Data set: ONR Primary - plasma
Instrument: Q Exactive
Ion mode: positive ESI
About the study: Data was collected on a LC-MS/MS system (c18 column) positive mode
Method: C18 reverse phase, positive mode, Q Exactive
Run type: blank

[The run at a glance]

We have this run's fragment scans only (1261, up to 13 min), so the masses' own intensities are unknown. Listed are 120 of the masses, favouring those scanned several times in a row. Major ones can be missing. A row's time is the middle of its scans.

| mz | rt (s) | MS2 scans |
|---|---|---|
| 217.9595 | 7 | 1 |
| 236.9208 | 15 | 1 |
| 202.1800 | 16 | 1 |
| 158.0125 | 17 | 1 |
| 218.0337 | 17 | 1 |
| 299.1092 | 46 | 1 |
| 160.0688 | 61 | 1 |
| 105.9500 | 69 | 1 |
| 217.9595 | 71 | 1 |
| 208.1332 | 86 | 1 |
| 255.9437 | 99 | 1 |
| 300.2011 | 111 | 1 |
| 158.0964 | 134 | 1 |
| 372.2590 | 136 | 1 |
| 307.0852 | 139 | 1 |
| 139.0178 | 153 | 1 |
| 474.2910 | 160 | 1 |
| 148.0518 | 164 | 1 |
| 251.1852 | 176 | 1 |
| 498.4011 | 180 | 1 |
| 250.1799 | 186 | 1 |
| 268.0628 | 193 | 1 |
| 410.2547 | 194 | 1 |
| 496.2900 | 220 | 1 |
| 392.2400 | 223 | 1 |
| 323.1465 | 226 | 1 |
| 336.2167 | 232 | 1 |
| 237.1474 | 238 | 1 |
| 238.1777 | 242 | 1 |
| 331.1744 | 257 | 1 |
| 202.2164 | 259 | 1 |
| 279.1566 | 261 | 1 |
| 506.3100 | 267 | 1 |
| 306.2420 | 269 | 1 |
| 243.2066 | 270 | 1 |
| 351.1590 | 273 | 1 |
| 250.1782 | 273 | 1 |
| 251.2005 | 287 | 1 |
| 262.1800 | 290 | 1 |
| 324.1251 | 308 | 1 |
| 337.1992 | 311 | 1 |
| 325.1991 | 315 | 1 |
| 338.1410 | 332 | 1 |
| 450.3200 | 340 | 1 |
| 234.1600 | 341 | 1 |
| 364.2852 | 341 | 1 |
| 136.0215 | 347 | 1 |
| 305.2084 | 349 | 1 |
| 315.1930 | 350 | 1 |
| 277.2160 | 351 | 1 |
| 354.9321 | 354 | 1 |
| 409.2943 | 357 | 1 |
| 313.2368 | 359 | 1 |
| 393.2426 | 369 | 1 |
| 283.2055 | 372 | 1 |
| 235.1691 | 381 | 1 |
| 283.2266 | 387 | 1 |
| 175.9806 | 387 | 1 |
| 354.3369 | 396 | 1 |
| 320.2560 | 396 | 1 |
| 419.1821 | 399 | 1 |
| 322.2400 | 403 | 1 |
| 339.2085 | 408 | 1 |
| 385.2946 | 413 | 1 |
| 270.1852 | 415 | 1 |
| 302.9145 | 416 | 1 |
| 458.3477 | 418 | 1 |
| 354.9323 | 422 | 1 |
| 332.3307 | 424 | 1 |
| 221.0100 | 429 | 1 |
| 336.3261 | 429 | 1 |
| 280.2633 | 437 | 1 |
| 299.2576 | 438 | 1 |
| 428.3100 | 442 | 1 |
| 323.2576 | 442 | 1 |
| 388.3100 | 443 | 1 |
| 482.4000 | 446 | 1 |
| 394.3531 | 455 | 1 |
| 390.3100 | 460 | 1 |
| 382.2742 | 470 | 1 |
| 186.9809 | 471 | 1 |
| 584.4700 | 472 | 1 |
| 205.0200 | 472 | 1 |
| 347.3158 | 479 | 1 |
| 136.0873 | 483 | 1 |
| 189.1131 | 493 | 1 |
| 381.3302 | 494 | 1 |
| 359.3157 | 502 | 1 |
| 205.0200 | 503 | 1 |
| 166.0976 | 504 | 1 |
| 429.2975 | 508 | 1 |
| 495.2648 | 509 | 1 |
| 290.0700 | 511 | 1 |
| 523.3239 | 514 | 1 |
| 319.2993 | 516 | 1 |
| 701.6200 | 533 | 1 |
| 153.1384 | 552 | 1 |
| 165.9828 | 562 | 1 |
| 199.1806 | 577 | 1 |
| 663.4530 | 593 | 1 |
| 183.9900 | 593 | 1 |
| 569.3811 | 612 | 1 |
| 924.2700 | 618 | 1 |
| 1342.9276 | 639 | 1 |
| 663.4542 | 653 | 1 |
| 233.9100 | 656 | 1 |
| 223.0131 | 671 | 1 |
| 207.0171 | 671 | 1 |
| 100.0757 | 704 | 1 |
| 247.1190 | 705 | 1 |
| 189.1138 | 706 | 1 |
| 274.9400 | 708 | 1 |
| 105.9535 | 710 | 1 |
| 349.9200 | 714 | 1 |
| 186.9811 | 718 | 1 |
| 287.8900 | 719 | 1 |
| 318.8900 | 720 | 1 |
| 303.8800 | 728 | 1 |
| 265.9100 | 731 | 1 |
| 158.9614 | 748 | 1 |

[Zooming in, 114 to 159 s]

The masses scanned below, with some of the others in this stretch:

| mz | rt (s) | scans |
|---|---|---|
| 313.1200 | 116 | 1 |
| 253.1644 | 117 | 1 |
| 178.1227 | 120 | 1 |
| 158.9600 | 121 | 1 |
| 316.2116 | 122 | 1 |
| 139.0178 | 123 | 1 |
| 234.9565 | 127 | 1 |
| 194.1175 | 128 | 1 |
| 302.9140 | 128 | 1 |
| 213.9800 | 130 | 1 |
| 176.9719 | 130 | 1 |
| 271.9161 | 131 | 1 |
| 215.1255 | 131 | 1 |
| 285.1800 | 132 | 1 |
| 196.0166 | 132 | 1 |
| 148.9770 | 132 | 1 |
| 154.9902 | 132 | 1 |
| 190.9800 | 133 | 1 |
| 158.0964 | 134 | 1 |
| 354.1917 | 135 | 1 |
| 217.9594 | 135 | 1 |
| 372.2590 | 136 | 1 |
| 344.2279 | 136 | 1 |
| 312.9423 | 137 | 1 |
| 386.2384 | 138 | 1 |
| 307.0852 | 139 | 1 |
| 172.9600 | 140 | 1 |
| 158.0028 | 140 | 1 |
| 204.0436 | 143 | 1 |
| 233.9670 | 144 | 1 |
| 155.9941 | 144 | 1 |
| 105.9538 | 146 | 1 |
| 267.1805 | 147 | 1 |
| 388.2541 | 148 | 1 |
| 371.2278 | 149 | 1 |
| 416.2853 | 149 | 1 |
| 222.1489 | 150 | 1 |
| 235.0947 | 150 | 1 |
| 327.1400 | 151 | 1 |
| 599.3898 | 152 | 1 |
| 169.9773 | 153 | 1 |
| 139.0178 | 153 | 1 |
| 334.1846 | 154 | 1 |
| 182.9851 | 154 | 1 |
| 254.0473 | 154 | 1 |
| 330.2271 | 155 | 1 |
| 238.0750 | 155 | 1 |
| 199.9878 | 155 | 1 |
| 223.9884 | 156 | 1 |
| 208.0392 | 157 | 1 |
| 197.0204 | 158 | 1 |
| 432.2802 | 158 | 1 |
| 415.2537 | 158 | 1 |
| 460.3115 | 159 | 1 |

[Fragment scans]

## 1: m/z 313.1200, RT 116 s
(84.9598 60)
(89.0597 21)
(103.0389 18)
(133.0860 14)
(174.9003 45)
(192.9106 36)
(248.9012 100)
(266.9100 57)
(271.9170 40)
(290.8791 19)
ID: By mass alone: 133.0860 C6H13O3+, 103.0389 C4H7O3+, 89.0597 C4H9O2+.

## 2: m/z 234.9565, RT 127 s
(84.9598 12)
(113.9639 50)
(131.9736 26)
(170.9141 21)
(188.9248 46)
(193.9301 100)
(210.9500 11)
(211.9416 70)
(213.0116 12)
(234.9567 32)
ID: Likely inorganic or metal-containing ion. Estimated probability 0.80.

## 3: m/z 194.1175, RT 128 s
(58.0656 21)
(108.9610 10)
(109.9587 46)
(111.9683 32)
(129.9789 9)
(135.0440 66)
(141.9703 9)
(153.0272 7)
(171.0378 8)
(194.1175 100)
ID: C11H16NO2+; most likely C11H15NO2 as [M+H]+. No structure assigned.

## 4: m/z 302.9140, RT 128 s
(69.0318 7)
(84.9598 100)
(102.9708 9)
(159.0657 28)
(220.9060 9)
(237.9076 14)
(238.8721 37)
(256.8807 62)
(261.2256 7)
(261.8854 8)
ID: Likely inorganic or metal-containing ion. Estimated probability 0.80.

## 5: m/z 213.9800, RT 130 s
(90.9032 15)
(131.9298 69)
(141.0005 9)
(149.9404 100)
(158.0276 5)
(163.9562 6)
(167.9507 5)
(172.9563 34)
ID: Likely inorganic or metal-containing ion. Estimated probability 0.80.

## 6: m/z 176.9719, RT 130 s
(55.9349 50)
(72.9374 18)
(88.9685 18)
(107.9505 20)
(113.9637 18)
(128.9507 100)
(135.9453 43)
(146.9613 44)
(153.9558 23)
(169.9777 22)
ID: Likely inorganic or metal-containing ion. Estimated probability 0.80.

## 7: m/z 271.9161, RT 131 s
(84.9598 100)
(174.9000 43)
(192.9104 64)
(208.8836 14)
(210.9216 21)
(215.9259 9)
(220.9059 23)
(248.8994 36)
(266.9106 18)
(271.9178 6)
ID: Likely inorganic or metal-containing ion. Estimated probability 0.80.

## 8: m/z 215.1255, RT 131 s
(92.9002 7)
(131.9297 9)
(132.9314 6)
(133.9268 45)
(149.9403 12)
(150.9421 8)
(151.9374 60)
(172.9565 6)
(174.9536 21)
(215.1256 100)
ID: Ion formula probably C9H20NaO4+. Another ion of the same compound would help confirm this. Much of the strong signal is not assigned to this ion.

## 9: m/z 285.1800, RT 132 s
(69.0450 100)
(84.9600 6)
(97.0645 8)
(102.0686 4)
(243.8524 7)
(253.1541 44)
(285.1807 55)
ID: Ranked ion formulas (unconfirmed): C14H25N2O4+ 0.26. Neutral losses: CH4O to 253.1541. By mass alone: 69.0450 C3H5N2+.

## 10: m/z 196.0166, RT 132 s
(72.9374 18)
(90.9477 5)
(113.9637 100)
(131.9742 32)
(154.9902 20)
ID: Likely inorganic or metal-containing ion. Estimated probability 0.80.

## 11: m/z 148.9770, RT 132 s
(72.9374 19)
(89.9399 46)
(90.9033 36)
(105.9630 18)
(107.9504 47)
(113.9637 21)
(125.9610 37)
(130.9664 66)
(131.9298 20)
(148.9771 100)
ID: Likely inorganic or metal-containing ion. Estimated probability 0.80.

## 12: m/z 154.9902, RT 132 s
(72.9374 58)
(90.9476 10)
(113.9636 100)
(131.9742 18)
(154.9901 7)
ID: Likely inorganic or metal-containing ion. Estimated probability 0.80.

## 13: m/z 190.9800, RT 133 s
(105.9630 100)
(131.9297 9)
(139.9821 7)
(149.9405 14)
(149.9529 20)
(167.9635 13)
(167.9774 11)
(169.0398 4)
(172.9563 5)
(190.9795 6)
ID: Likely inorganic or metal-containing ion. Estimated probability 0.80.

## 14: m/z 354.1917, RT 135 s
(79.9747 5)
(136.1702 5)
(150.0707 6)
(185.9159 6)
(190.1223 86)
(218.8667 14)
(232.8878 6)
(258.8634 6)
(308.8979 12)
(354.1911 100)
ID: Ranked ion formulas (unconfirmed): C18H28NO6+ 0.08.

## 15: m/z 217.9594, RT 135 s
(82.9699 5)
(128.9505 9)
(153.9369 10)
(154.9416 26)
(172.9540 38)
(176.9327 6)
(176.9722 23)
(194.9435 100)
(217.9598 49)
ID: Likely inorganic or metal-containing ion. Estimated probability 0.80.

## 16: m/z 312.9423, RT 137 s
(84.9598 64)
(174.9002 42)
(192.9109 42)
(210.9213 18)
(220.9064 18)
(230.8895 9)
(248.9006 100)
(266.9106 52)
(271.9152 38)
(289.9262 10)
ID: Likely inorganic or metal-containing ion. Estimated probability 0.80.

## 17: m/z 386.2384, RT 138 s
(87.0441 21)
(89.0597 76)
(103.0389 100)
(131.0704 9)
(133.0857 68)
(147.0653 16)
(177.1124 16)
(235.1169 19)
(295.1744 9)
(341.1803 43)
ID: C16H36NO9+; most likely C16H32O9 as [M+NH4]+. No structure assigned. Estimated probability 0.95.
Assigned peaks: 87.0441 = C4H7O2+ | 89.0597 = C4H9O2+ | 103.0389 = C4H7O3+ | 131.0704 = C6H11O3+ | 133.0857 = C6H13O3+ | 147.0653 = C6H11O4+ | 177.1124 = C8H17O4+ | 295.1744 = C13H27O7+ (C3H9NO2 lost) | 341.1803 = C14H29O9+ (C2H7N lost)
Structure candidates for C16H32O9 [M+NH4]+, most likely first: CCOC(=O)COCCOCCOCCOCCOCCOCCO (0.14) | none of these (0.86)

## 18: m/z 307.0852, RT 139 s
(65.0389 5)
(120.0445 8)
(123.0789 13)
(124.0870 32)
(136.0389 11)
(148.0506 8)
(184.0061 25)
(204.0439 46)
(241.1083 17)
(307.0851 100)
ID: [M+H]+ of C13H14N4O3S, probably Cc1cc(C)nc(NS(=O)(=O)c2ccc(NC=O)cc2)n1. Estimated probability 0.73. Class: Benzene and substituted derivatives.
Assigned peaks: 65.0389 = C5H5+ | 120.0445 = C7H6NO+ from *c1ccc(NC=O)cc1 | 123.0789 = C6H9N3+• | 124.0870 = C6H10N3+ from *Nc1nc(C)cc(C)n1 | 136.0389 = C7H6NO2+ (C6H9N3OS lost) | 148.0506 = C7H6N3O+ (C6H9NO2S lost) | 184.0061 = C7H6NO3S+ from *S(=O)(=O)c1ccc(NC=O)cc1 | 204.0439 = C6H10N3O3S+ (C7H5N lost) | 241.1083 = C13H13N4O+ (H2O2S lost) | 307.0851 = C13H15N4O3S+ (precursor)
Structure candidates for C13H14N4O3S [M+H]+, most likely first: Cc1cc(C)nc(NS(=O)(=O)c2ccc(NC=O)cc2)n1 (0.73) | none of these (0.27)

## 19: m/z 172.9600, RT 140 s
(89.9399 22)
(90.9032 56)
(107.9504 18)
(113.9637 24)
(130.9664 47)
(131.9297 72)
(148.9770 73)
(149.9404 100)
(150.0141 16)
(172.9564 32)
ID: Likely inorganic or metal-containing ion. Estimated probability 0.80.

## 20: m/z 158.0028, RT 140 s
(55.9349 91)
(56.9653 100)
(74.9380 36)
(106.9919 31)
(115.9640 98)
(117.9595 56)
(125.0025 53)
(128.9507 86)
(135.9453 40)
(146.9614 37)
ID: Likely inorganic or metal-containing ion. Estimated probability 0.80.

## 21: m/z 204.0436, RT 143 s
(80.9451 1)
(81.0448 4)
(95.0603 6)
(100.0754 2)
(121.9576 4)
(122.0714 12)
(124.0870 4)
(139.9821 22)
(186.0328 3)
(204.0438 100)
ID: C6H10N3O3S+; most likely C6H9N3O3S as [M+H]+. No structure assigned. Estimated probability 0.85.
Assigned peaks: 81.0448 = C4H5N2+ (C2H5NO3S lost) | 95.0603 = C5H7N2+ (CH3NO3S lost) | 100.0754 = C5H10NO+ (CN2O2S lost) | 122.0714 = C6H8N3+ (H2O3S lost) | 124.0870 = C6H10N3+ (SO3 lost) | 186.0328 = C6H8N3O2S+ (H2O lost) | 204.0438 = C6H10N3O3S+ (precursor)
Structure candidates for C6H9N3O3S [M+H]+, most likely first: (4-amino-2-methylpyrimidin-5-yl)methanesulfonic acid, Cc1ncc(CS(=O)(=O)O)c(N)n1 (0.06) | (4,6-dimethylpyrimidin-2-yl)sulfamic acid, Cc1cc(C)nc(NS(=O)(=O)O)n1 (0.06) | none of these (0.88)

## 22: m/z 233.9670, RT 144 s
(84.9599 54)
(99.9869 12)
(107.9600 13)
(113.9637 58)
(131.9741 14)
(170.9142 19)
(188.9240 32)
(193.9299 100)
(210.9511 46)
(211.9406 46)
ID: Likely inorganic or metal-containing ion. Estimated probability 0.80.

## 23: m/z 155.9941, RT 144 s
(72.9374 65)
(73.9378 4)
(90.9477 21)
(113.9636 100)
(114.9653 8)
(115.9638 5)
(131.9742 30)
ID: Likely inorganic or metal-containing ion. Estimated probability 0.80.

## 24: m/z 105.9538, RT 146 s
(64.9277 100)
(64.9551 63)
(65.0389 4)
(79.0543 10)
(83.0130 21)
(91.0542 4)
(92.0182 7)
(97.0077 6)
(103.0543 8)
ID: Likely inorganic or metal-containing ion. Estimated probability 0.80.

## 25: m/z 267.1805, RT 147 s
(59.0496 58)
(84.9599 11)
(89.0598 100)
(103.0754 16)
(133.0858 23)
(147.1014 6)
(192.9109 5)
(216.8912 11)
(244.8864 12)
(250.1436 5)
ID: C12H27O6+; most likely C12H26O6 as [M+H]+. No structure assigned. Estimated probability 0.96. Class: Organooxygen compounds.
Assigned peaks: 59.0496 = C3H7O+ | 89.0598 = C4H9O2+ (C8H18O4 lost) | 103.0754 = C5H11O2+ (C7H16O4 lost) | 133.0858 = C6H13O3+ (C6H14O3 lost) | 147.1014 = C7H15O3+ (C5H12O3 lost)
Structure candidates for C12H26O6 [M+H]+, most likely first: CC(O)COCCOCCOCCOCC(C)O (0.08) | CC(CO)OCCOCCOCCOC(C)CO (0.05) | OCCCOCCOCCOCCOCCCO (0.05) | CC(CO)OCC(C)OCCOCCOCCO (in silico) (0.04) | CC(O)COC(C)COCCOCCOCCO (in silico) (0.03) | none of these (0.75)

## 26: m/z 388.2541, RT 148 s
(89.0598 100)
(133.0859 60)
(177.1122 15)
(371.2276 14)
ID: Octaethylene glycol, OCCOCCOCCOCCOCCOCCOCCOCCO; C16H34O9, [M+NH4]+. No standard was run. Estimated probability 0.90. Class: Organooxygen compounds.
Assigned peaks: 89.0598 = C4H9O2+ from *CCOCCO | 133.0859 = C6H13O3+ from *CCOCCOCCO | 177.1122 = C8H17O4+ from *CCOCCOCCOCCO | 371.2276 = C16H35O9+ (NH3 lost)
Structure candidates for C16H34O9 [M+NH4]+, most likely first: Octaethylene glycol, OCCOCCOCCOCCOCCOCCOCCOCCO (0.90) | none of these (0.10)

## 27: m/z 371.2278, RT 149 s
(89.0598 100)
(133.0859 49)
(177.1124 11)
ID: Elutes with scan 26, and the two masses fit one molecule, C16H34O9, as [M+NH4]+ there and [M+H]+ here. Octaethylene glycol, OCCOCCOCCOCCOCCOCCOCCOCCO; C16H34O9, [M+H]+. No standard was run. Estimated probability 0.92. Class: Organooxygen compounds.
Assigned peaks: 89.0598 = C4H9O2+ from *CCOCCO | 133.0859 = C6H13O3+ from *CCOCCOCCO | 177.1124 = C8H17O4+ from *CCOCCOCCOCCO
Structure candidates for C16H34O9 [M+H]+, most likely first: Octaethylene glycol, OCCOCCOCCOCCOCCOCCOCCOCCO (0.92) | none of these (0.08)

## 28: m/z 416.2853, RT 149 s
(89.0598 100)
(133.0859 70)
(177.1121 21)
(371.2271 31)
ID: C18H42NO9+; most likely C18H38O9 as [M+NH4]+. No structure assigned. Estimated probability 0.83. Class: Organooxygen compounds.
Assigned peaks: 89.0598 = C4H9O2+ | 133.0859 = C6H13O3+ | 177.1121 = C8H17O4+ | 371.2271 = C16H35O9+ (C2H7N lost)
Structure candidates for C18H38O9 [M+NH4]+, most likely first: 3,6,9,12,15,18,21,24-octaoxahexacosan-1-ol, CCOCCOCCOCCOCCOCCOCCOCCOCCO (0.41) | none of these (0.59)

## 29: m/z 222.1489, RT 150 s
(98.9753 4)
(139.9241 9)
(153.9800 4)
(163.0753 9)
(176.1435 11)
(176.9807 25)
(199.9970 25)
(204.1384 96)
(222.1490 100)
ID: Ion formula C13H20NO2+; adduct and structure open. Estimated probability 0.93.
Assigned peaks: 163.0753 = C10H11O2+ (C3H9N lost) | 176.1435 = C12H18N+ (CH2O2 lost) | 204.1384 = C13H18NO+ (H2O lost) | 222.1490 = C13H20NO2+ (precursor)

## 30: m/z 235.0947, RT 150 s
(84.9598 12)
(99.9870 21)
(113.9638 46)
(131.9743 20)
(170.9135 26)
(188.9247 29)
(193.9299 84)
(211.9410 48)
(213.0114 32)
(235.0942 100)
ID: Likely inorganic or metal-containing ion. Estimated probability 0.80.

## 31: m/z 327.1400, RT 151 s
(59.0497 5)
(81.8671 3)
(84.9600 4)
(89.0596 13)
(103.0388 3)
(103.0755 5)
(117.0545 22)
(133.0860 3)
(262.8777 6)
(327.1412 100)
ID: By mass alone: 133.0860 C6H13O3+, 117.0545 C5H9O3+, 103.0755 C5H11O2+, 103.0388 C4H7O3+, 89.0596 C4H9O2+, 59.0497 C3H7O+.

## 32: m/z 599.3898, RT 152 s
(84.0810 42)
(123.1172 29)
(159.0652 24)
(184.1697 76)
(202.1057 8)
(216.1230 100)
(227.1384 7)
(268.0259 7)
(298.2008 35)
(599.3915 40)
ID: Ranked ion formulas (unconfirmed): C31H55N2O9+ 0.27. By mass alone: 159.0652 C7H11O4+, 123.1172 C9H15+, 84.0810 C5H10N+.

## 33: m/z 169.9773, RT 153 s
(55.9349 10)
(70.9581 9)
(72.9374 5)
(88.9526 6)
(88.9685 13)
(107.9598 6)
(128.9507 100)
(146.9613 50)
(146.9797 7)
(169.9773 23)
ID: Likely inorganic or metal-containing ion. Estimated probability 0.80.

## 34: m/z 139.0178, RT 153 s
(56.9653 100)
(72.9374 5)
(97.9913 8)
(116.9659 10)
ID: Likely inorganic or metal-containing ion. Estimated probability 0.80.

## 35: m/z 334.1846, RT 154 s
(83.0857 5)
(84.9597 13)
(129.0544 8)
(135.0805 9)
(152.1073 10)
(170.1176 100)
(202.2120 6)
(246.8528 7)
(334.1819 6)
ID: C15H28NO7+; most likely C15H27NO7 as [M+H]+. No structure assigned. Estimated probability 0.82.
Assigned peaks: 83.0857 = C6H11+ | 129.0544 = C6H9O3+ | 135.0805 = C9H11O+ | 152.1073 = C9H14NO+ (C6H14O6 lost) | 170.1176 = C9H16NO2+ (C6H12O5 lost)

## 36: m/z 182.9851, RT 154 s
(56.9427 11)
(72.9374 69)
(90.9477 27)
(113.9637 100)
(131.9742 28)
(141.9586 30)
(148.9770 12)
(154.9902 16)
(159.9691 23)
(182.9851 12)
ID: Likely inorganic or metal-containing ion. Estimated probability 0.80.

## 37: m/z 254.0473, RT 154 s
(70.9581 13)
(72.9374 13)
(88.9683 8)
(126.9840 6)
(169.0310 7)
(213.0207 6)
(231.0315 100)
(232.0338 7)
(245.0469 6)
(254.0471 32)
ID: Reads as iron adduct ion (FeC10H16NO3+). Estimated probability 0.74.

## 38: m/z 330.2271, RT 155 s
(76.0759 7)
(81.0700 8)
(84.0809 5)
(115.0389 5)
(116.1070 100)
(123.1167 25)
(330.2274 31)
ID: C17H32NO5+; most likely C17H31NO5 as [M+H]+. No structure assigned. Estimated probability 0.97.
Assigned peaks: 76.0759 = C3H10NO+ | 81.0700 = C6H9+ | 84.0809 = C5H10N+ | 115.0389 = C5H7O3+ | 116.1070 = C6H14NO+ | 123.1167 = C9H15+ | 330.2274 = C17H32NO5+ (precursor)
Structure candidates for C17H31NO5 [M+H]+, most likely first: COCCN1C(C)(C)CC(OC(=O)CCCC(=O)O)CC1(C)C (in silico) (0.09) | COCCN1C(C)(C)CC(OC(=O)CCC(=O)OC)CC1(C)C (in silico) (0.06) | none of these (0.85)

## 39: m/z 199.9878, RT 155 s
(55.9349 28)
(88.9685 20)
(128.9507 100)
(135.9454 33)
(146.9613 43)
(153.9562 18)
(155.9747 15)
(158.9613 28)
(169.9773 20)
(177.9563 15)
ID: Likely inorganic or metal-containing ion. Estimated probability 0.80.

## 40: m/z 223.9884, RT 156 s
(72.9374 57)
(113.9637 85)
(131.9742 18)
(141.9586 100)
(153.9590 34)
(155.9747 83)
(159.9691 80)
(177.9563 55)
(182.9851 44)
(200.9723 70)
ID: Likely inorganic or metal-containing ion. Estimated probability 0.80.

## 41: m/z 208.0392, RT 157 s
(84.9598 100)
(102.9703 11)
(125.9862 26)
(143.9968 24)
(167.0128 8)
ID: Reads as calcium adduct ion (CaC7H10N3O2+). Estimated probability 0.80.

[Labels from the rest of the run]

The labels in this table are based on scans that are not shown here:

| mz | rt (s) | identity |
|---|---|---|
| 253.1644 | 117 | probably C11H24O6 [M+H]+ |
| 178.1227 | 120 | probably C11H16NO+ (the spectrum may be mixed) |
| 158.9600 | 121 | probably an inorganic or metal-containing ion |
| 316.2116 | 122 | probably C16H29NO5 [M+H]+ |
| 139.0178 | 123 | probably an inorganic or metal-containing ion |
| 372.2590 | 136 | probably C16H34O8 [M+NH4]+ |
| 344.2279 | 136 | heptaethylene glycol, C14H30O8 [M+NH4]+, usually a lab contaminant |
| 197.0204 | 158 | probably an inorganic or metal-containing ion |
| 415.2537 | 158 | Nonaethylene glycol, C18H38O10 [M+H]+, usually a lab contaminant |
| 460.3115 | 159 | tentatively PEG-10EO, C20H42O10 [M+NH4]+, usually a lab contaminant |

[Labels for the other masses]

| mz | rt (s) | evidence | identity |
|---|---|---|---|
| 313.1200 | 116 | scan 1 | unknown |
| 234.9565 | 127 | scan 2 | probably an inorganic or metal-containing ion |
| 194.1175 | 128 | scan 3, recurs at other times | probably C11H15NO2 [M+H]+ (perhaps background, or a peak's tail) |
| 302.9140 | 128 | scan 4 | probably an inorganic or metal-containing ion |
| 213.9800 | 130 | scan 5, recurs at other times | probably an inorganic or metal-containing ion (perhaps background, or a peak's tail) |
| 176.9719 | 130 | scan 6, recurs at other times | probably an inorganic or metal-containing ion (perhaps background, or a peak's tail) |
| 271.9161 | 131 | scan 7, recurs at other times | probably an inorganic or metal-containing ion (perhaps background, or a peak's tail) |
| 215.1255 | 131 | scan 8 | tentatively C9H20NaO4+ (the spectrum may be mixed) |
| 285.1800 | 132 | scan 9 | unknown |
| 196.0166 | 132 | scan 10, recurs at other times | probably an inorganic or metal-containing ion (perhaps background, or a peak's tail) |
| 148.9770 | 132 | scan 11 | probably an inorganic or metal-containing ion |
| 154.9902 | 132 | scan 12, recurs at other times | probably an inorganic or metal-containing ion (perhaps background, or a peak's tail) |
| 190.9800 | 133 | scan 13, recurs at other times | probably an inorganic or metal-containing ion (perhaps background, or a peak's tail) |
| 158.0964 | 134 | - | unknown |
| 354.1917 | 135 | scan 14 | unknown |
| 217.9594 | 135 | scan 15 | probably an inorganic or metal-containing ion |
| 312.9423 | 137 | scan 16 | probably an inorganic or metal-containing ion |
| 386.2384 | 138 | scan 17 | probably C16H32O9 [M+NH4]+ |
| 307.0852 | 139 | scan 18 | likely Cc1cc(C)nc(NS(=O)(=O)c2ccc(NC=O)cc2)n1, C13H14N4O3S [M+H]+ |
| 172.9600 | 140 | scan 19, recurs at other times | probably an inorganic or metal-containing ion (perhaps background, or a peak's tail) |
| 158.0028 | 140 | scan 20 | probably an inorganic or metal-containing ion |
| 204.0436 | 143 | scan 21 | probably C6H9N3O3S [M+H]+ |
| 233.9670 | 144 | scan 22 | probably an inorganic or metal-containing ion |
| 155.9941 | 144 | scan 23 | probably an inorganic or metal-containing ion |
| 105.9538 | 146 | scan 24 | probably an inorganic or metal-containing ion |
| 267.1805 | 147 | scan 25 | probably C12H26O6 [M+H]+ |
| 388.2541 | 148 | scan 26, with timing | probably [M+NH4]+ of the molecule that gives 371.2278 (Octaethylene glycol), usually a lab contaminant |
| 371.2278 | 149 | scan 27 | Octaethylene glycol, C16H34O9 [M+H]+, usually a lab contaminant |
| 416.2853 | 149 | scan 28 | probably C18H38O9 [M+NH4]+ |
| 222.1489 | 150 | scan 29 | C13H20NO2+ |
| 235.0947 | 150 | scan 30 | probably an inorganic or metal-containing ion |
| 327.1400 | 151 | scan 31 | unknown |
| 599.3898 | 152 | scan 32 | unknown |
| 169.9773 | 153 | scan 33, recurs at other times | probably an inorganic or metal-containing ion (perhaps background, or a peak's tail) |
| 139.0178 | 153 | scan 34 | probably an inorganic or metal-containing ion |
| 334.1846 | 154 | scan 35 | probably C15H27NO7 [M+H]+ |
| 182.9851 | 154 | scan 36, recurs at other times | probably an inorganic or metal-containing ion (perhaps background, or a peak's tail) |
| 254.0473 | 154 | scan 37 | probably an iron adduct ion |
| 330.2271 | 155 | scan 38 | probably C17H31NO5 [M+H]+ |
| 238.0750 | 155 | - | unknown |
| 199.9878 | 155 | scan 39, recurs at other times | probably an inorganic or metal-containing ion (perhaps background, or a peak's tail) |
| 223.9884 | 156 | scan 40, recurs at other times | probably an inorganic or metal-containing ion (perhaps background, or a peak's tail) |
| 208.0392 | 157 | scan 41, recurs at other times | probably a calcium adduct ion (perhaps background, or a peak's tail) |
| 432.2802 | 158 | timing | probably [M+NH4]+ of the molecule that gives 415.2537 (Nonaethylene glycol), usually a lab contaminant |

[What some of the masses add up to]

- At 149 s, 2 masses probably come from one molecule, Octaethylene glycol (C16H34O9), usually a lab contaminant: 371.2278 [M+H]+ and 388.2541 [M+NH4]+.
- At 158 s, 2 masses probably come from one molecule, Nonaethylene glycol (C18H38O10), usually a lab contaminant: 415.2537 [M+H]+ and 432.2802 [M+NH4]+.